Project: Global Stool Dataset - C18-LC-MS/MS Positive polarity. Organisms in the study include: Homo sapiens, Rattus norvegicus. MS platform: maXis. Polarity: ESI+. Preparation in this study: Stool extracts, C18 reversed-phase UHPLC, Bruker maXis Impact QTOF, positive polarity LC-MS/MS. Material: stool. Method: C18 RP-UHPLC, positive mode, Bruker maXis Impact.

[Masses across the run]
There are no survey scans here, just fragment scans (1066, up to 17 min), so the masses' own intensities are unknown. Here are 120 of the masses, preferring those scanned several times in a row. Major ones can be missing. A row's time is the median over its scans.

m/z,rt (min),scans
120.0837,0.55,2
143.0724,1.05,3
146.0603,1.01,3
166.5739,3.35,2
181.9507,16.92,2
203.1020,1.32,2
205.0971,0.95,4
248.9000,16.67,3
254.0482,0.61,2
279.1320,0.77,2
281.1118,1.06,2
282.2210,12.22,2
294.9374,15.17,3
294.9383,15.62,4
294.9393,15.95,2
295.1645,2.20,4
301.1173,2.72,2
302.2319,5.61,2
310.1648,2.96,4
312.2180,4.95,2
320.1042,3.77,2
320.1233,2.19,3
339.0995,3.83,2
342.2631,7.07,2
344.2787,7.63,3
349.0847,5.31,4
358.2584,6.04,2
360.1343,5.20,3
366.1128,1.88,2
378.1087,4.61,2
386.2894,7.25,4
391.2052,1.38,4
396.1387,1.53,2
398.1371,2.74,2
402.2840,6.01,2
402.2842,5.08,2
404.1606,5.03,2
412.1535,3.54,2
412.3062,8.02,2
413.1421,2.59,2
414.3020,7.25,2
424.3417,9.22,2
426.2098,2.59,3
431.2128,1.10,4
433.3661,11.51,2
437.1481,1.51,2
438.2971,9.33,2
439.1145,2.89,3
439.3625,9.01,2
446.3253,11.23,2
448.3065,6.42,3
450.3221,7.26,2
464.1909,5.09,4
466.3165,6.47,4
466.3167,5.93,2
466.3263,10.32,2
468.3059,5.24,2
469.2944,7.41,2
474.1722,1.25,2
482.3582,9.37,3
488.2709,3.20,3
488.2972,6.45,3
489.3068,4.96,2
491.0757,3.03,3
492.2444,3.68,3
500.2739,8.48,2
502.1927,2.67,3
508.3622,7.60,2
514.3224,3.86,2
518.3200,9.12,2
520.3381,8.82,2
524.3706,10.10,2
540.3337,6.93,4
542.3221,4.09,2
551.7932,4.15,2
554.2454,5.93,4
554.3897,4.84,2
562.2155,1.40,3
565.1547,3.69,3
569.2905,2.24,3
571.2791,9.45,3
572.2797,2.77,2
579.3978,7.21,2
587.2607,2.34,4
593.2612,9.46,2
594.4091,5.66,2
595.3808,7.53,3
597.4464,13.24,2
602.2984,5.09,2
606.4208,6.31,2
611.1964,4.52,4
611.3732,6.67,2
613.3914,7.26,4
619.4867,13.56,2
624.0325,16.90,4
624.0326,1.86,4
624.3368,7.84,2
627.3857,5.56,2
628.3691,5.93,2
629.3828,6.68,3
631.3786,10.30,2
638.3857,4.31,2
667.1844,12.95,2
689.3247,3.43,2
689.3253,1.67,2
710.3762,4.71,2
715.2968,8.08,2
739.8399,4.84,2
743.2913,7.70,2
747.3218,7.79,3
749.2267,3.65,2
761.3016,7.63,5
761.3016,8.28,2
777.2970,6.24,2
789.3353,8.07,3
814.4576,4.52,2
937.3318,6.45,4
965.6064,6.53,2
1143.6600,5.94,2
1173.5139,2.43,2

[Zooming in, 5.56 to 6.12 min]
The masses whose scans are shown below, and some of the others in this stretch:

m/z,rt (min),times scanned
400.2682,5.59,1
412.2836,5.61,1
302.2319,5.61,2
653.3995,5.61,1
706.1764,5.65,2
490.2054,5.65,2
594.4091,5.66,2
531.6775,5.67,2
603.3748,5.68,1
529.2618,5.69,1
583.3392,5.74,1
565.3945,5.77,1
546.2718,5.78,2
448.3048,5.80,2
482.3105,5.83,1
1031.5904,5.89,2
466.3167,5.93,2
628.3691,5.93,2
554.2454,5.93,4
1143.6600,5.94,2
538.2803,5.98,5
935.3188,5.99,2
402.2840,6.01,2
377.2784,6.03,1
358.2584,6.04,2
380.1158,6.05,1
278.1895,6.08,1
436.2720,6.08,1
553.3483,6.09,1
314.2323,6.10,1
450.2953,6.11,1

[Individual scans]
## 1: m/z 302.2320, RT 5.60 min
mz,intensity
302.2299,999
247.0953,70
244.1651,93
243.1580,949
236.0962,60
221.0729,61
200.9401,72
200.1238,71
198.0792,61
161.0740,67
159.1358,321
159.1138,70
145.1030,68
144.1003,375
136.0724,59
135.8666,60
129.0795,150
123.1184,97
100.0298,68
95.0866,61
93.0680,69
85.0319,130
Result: Losses from the precursor: C3H9N to 243.1580. Peaks explained: 243.1580 C13H23O4+, 159.1358 C9H19O2+, 144.1003 C7H14NO2+. A weak lead: CAR 9:0, C16H31NO4, [M+H]+.

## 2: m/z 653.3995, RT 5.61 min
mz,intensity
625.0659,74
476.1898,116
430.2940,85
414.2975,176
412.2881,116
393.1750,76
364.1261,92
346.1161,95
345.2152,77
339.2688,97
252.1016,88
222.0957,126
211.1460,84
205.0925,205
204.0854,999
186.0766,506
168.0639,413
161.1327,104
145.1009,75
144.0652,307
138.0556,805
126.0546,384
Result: Likely formula C34H56N2O10 ([M+H]+, ion C34H57N2O10+).

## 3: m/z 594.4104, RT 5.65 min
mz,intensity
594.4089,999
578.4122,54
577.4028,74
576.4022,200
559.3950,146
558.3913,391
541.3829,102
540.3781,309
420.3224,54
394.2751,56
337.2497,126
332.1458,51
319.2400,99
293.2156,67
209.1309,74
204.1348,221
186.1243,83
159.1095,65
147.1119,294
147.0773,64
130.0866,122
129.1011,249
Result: Losses from the precursor: H2O to 576.4022, 2 H2O to 558.3913, 3 H2O to 540.3781. Fragments: 558.3913 C32H52N3O5+, 540.3781 C32H50N3O4+, 147.1119 C6H15N2O2+. Tentatively CC(CCC(=O)NCC(=O)NC(CCCCN)C(=O)O)C1CCC2C3C(O)CC4CC(O)CCC4(C)C3CC(O)C12C or a related isomer (C32H55N3O7, [M+H]+).

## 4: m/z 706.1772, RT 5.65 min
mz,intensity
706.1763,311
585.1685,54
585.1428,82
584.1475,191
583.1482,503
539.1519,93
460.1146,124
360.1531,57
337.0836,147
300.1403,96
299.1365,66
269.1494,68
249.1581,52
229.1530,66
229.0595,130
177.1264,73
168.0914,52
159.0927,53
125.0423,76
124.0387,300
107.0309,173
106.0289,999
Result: Best ion formula, uncertain: C36H28N5O11+.
Ranked candidates for C36H27N5O11 [M+H]+: O=C(OCC1OC(OC(=O)c2cccnc2)C(OC(=O)c2cccnc2)C(OC(=O)c2cccnc2)C1OC(=O)c1cccnc1)c1cccnc1 (in silico) (0.09); O=C(OC1C(O)C(OC(=O)c2cccnc2)C(OC(=O)c2cccnc2)C(OC(=O)c2cccnc2)C1OC(=O)c1cccnc1)c1cccnc1 (0.08); O=CC(OC(=O)c1cccnc1)C(OC(=O)c1cccnc1)C(OC(=O)c1cccnc1)C(COC(=O)c1cccnc1)OC(=O)c1cccnc1 (0.06); something else (0.77)

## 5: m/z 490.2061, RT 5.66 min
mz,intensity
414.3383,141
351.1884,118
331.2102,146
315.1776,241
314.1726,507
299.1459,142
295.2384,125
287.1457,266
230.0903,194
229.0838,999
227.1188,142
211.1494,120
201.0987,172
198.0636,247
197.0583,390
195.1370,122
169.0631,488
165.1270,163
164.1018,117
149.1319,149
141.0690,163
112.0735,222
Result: Losses from the precursor: C6H8O6 to 314.1726. Likely formula C25H31NO9 ([M+H]+, ion C25H32NO9+). This scan alone may not settle the call.
Ranked candidates for C25H31NO9 [M+H]+: COc1cc(C=CC=CC=CC(=O)N2CCCCC2)ccc1OC1OC(C(=O)O)C(O)C(O)C1O (in silico) (0.12); something else (0.88)

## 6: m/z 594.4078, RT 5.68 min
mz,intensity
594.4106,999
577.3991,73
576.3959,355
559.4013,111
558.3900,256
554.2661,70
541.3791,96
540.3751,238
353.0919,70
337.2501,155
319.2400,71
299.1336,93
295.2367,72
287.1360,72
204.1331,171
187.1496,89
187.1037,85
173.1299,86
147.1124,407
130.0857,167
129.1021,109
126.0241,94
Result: Peaks explained: 576.3959 C32H54N3O6+, 147.1124 C6H15N2O2+. Likely formula C32H55N3O7 ([M+H]+, ion C32H56N3O7+).

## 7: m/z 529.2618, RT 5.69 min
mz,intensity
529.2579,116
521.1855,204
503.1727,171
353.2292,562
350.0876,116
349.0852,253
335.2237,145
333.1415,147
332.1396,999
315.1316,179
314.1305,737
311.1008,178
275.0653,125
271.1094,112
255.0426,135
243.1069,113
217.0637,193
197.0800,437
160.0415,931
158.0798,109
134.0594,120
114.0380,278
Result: Losses from the precursor: C6H8O6 to 353.2292.

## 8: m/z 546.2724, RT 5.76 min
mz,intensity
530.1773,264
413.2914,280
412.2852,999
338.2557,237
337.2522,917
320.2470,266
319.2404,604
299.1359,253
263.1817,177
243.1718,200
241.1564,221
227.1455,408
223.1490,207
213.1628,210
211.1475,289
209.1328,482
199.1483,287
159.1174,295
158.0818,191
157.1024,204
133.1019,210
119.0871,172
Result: Fragments: 319.2404 C24H31+, 227.1455 C13H23OS+, 209.1328 C16H17+, 159.1174 C12H15+. Tentatively CC(CCC(=O)NCC(=O)O)C1CCC2C3C(O)CC4CC(OS(=O)(=O)O)CCC4(C)C3CC(O)C12C or a related isomer (C26H43NO9S, [M+H]+).
Ranked candidates for C26H43NO9S [M+H]+: CC(CCC(=O)NCC(=O)O)C1CCC2C3C(O)CC4CC(OS(=O)(=O)O)CCC4(C)C3CC(O)C12C (0.19); CC(CCC(=O)NCC(=O)O)C1CCC2C3C(OS(=O)(=O)O)CC4CC(O)CCC4(C)C3CC(O)C12C (0.06); something else (0.75)

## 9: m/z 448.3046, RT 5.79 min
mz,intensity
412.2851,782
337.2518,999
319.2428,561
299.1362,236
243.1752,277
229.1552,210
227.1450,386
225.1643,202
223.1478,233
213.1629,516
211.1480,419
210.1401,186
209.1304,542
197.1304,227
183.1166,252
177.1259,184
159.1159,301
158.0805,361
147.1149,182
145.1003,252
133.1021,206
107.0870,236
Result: Fragment formulas: 412.2851 C26H38NO3+, 337.2518 C24H33O+, 319.2428 C24H31+, 213.1629 C16H21+, 211.1480 C16H19+, 209.1304 C16H17+. The ion is C26H42NO5+. Likely class: Steroids and steroid derivatives.

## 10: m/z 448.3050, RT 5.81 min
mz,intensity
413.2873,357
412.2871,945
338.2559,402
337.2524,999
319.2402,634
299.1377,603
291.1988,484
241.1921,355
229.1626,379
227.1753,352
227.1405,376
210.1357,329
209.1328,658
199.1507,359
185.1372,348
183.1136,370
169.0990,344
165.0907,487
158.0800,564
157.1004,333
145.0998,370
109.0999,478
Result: [M+H-H2O]+ of C26H43NO6; probably glycocholic acid, CC(CCC(=O)NCC(=O)O)C1CCC2C3C(O)CC4CC(O)CCC4(C)C3CC(O)C12C or a near isomer. Likely class: Steroids and steroid derivatives.

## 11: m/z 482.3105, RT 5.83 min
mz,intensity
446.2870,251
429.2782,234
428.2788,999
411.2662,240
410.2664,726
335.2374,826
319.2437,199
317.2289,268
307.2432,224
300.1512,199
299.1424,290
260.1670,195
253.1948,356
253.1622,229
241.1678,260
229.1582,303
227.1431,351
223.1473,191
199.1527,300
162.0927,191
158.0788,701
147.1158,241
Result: Losses from the precursor: 2 H2O to 446.2870, 3 H2O to 428.2788.

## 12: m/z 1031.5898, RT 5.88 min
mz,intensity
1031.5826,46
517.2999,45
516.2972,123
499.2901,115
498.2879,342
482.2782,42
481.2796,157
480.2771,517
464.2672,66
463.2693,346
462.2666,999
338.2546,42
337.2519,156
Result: The ion is C52H91N2O14S2+.

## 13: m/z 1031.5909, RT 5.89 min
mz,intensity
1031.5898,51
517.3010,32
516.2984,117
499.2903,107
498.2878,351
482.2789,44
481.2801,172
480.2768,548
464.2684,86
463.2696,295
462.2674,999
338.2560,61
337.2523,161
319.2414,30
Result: The ion is C52H91N2O14S2+.

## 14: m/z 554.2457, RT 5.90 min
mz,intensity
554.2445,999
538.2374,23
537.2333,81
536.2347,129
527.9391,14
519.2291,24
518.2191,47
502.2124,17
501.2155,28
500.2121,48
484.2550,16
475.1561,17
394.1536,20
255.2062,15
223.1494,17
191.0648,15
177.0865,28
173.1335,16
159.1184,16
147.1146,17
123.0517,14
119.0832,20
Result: C26H30F2N9O3+ fits the precursor's mass; [M+H]+ of C26H29F2N9O3. Structure not assigned.

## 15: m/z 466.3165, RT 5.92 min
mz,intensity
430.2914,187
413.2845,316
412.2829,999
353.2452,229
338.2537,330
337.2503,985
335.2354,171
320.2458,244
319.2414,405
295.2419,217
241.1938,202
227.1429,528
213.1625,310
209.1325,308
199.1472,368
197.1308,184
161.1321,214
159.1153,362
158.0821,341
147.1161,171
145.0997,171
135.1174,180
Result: Fragments: 412.2829 C26H38NO3+, 337.2503 C24H33O+, 227.1429 C16H19O+. The ion is C26H44NO6+.

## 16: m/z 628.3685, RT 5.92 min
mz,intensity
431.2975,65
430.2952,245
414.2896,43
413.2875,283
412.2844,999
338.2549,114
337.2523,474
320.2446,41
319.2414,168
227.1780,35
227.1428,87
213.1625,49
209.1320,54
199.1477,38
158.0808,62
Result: Likely formula C32H53NO11 ([M+H]+, ion C32H54NO11+). Likely class: Steroids and steroid derivatives.
Ranked candidates for C32H53NO11 [M+H]+: CC(CCC(=O)NCC(=O)O)C1CCC2C3C(O)CC4CC(OC5OC(CO)C(O)C(O)C5O)CCC4(C)C3CC(O)C12C (in silico) (0.18); something else (0.82)

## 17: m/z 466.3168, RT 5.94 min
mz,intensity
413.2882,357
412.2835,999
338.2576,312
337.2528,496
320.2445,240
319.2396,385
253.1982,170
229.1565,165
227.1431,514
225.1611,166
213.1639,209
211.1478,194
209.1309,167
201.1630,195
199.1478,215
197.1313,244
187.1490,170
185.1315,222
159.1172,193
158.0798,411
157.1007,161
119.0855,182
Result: C26H43NO6, [M+H]+: glycocholic acid or an isomer (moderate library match). CC(CCC(=O)NCC(=O)O)C1CCC2C3C(O)CC4CC(O)CCC4(C)C3CC(O)C12C

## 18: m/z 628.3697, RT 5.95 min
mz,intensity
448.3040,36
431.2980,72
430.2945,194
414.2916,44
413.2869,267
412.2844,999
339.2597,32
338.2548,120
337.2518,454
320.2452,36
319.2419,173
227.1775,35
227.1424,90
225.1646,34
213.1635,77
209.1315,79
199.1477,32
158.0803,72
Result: Likely formula C32H53NO11 ([M+H]+, ion C32H54NO11+).
Ranked candidates for C32H53NO11 [M+H]+: CC(CCC(=O)NCC(=O)O)C1CCC2C3C(O)CC4CC(OC5OC(CO)C(O)C(O)C5O)CCC4(C)C3CC(O)C12C (in silico) (0.18); something else (0.82)

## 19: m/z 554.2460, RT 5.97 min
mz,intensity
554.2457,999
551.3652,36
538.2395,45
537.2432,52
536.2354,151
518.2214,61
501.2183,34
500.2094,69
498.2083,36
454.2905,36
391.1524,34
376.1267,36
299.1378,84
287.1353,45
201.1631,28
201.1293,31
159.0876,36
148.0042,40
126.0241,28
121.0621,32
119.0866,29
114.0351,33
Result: Losses from the precursor: H2O to 536.2354, 2 H2O to 518.2214.

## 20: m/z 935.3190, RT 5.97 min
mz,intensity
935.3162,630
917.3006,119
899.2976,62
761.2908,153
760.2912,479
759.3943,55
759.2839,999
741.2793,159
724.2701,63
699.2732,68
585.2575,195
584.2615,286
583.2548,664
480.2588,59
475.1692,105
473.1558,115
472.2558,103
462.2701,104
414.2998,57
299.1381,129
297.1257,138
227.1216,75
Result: Losses from the precursor: H2O to 917.3006, C6H8O6 to 759.2839. Best ion formula, uncertain: C45H51N4O18+.

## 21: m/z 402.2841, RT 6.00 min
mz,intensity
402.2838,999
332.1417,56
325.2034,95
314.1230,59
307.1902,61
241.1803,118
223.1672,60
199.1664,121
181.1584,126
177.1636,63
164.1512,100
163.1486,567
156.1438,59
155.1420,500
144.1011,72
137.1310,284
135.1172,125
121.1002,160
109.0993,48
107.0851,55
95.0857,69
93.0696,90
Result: Likely formula C21H39NO6 ([M+H]+, ion C21H40NO6+).

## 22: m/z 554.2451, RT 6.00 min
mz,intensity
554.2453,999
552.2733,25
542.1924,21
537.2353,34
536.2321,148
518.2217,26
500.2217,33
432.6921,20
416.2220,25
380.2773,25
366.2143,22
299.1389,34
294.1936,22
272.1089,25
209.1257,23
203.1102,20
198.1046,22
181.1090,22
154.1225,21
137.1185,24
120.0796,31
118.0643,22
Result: Losses from the precursor: H2O to 536.2321, 2 H2O to 518.2217.

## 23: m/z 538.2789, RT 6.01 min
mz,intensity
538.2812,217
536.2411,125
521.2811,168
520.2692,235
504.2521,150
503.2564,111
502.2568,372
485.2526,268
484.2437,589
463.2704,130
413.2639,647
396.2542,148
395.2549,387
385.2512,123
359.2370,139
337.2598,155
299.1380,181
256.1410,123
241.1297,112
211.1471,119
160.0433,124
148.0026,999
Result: [M+Na]+ of C26H45NO7S: Taurocholic acid, CC(CCC(=O)NCCS(=O)(=O)O)C1CCC2C3C(O)CC4CC(O)CCC4(C)C3CC(O)C12C, or an isomer much like it.
Ranked candidates for C26H45NO7S [M+Na]+: Taurocholic acid, CC(CCC(=O)NCCS(=O)(=O)O)C1CCC2C3C(O)CC4CC(O)CCC4(C)C3CC(O)C12C (0.28); CC(CCC(=O)NCCS(=O)(=O)O)C1CCC2C3(O)CCC4CC(O)CCC4(C)C3CC(O)C12C (0.10); CC(CCC(=O)NCCS(=O)(=O)O)C1CCC2C3CC(O)C4CC(O)CCC4(C)C3CC(O)C12C (0.05); something else (0.57)

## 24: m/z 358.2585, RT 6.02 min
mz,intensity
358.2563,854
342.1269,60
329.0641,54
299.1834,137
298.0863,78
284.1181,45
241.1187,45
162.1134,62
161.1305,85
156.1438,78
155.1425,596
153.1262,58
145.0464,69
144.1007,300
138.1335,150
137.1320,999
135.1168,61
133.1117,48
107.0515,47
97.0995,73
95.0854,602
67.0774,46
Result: Losses from the precursor: C3H9N to 299.1834. Best ion formula, uncertain: C19H36NO5+. This scan alone may not settle the call.

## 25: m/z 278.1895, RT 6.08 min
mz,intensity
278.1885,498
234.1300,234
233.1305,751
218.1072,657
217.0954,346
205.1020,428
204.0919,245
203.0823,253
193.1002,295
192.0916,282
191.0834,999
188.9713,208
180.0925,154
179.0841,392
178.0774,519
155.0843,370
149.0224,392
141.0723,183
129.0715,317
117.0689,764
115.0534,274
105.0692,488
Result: Fragment formulas: 233.1305 C18H17+, 205.1020 C16H13+, 191.0834 C15H11+, 179.0841 C14H11+, 117.0689 C9H9+, 105.0692 C8H9+. The ion is C20H24N+.

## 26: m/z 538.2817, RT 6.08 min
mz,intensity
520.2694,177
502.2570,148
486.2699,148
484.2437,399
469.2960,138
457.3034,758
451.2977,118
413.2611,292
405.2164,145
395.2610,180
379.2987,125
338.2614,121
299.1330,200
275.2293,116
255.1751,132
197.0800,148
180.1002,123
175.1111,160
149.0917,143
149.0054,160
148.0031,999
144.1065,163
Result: Losses from the precursor: H2O to 520.2694, 2 H2O to 502.2570. Best ion formula, uncertain: C26H45NNaO7S+.

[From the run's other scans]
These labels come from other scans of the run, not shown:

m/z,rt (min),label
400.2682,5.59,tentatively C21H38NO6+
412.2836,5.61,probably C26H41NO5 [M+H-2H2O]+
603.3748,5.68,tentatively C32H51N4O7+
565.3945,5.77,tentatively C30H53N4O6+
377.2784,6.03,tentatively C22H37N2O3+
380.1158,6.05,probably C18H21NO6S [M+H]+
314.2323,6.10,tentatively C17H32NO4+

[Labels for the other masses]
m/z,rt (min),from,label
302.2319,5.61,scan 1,"tentatively CAR 9:0, C16H31NO4 [M+H]+"
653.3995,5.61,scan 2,probably C34H56N2O10 [M+H]+
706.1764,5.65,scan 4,tentatively C36H28N5O11+
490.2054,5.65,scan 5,probably C25H31NO9 [M+H]+
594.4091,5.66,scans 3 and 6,"tentatively CC(CCC(=O)NCC(=O)NC(CCCCN)C(=O)O)C1CCC2C3C(O)CC4CC(O)CCC4(C)C3CC(O)C12C or an isomer, C32H55N3O7 [M+H]+"
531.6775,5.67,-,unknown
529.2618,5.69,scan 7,unknown
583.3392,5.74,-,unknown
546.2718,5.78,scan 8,"tentatively CC(CCC(=O)NCC(=O)O)C1CCC2C3C(O)CC4CC(OS(=O)(=O)O)CCC4(C)C3CC(O)C12C or an isomer, C26H43NO9S [M+H]+"
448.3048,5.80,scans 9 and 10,"likely glycocholic acid or an isomer, C26H43NO6 [M+H-H2O]+"
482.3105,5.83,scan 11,unknown
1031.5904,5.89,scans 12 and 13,C52H91N2O14S2+
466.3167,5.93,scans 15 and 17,"tentatively glycocholic acid or an isomer, C26H43NO6 [M+H]+"
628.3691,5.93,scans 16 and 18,probably C32H53NO11 [M+H]+
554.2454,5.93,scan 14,probably C26H29F2N9O3 [M+H]+
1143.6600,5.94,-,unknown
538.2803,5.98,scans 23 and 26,"Taurocholic acid or an isomer, C26H45NO7S [M+Na]+"
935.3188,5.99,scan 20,tentatively C45H51N4O18+
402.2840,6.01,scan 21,probably C21H39NO6 [M+H]+
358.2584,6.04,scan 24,tentatively C19H36NO5+
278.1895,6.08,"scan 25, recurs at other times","C20H24N+ (perhaps background, or a peak's tail)"
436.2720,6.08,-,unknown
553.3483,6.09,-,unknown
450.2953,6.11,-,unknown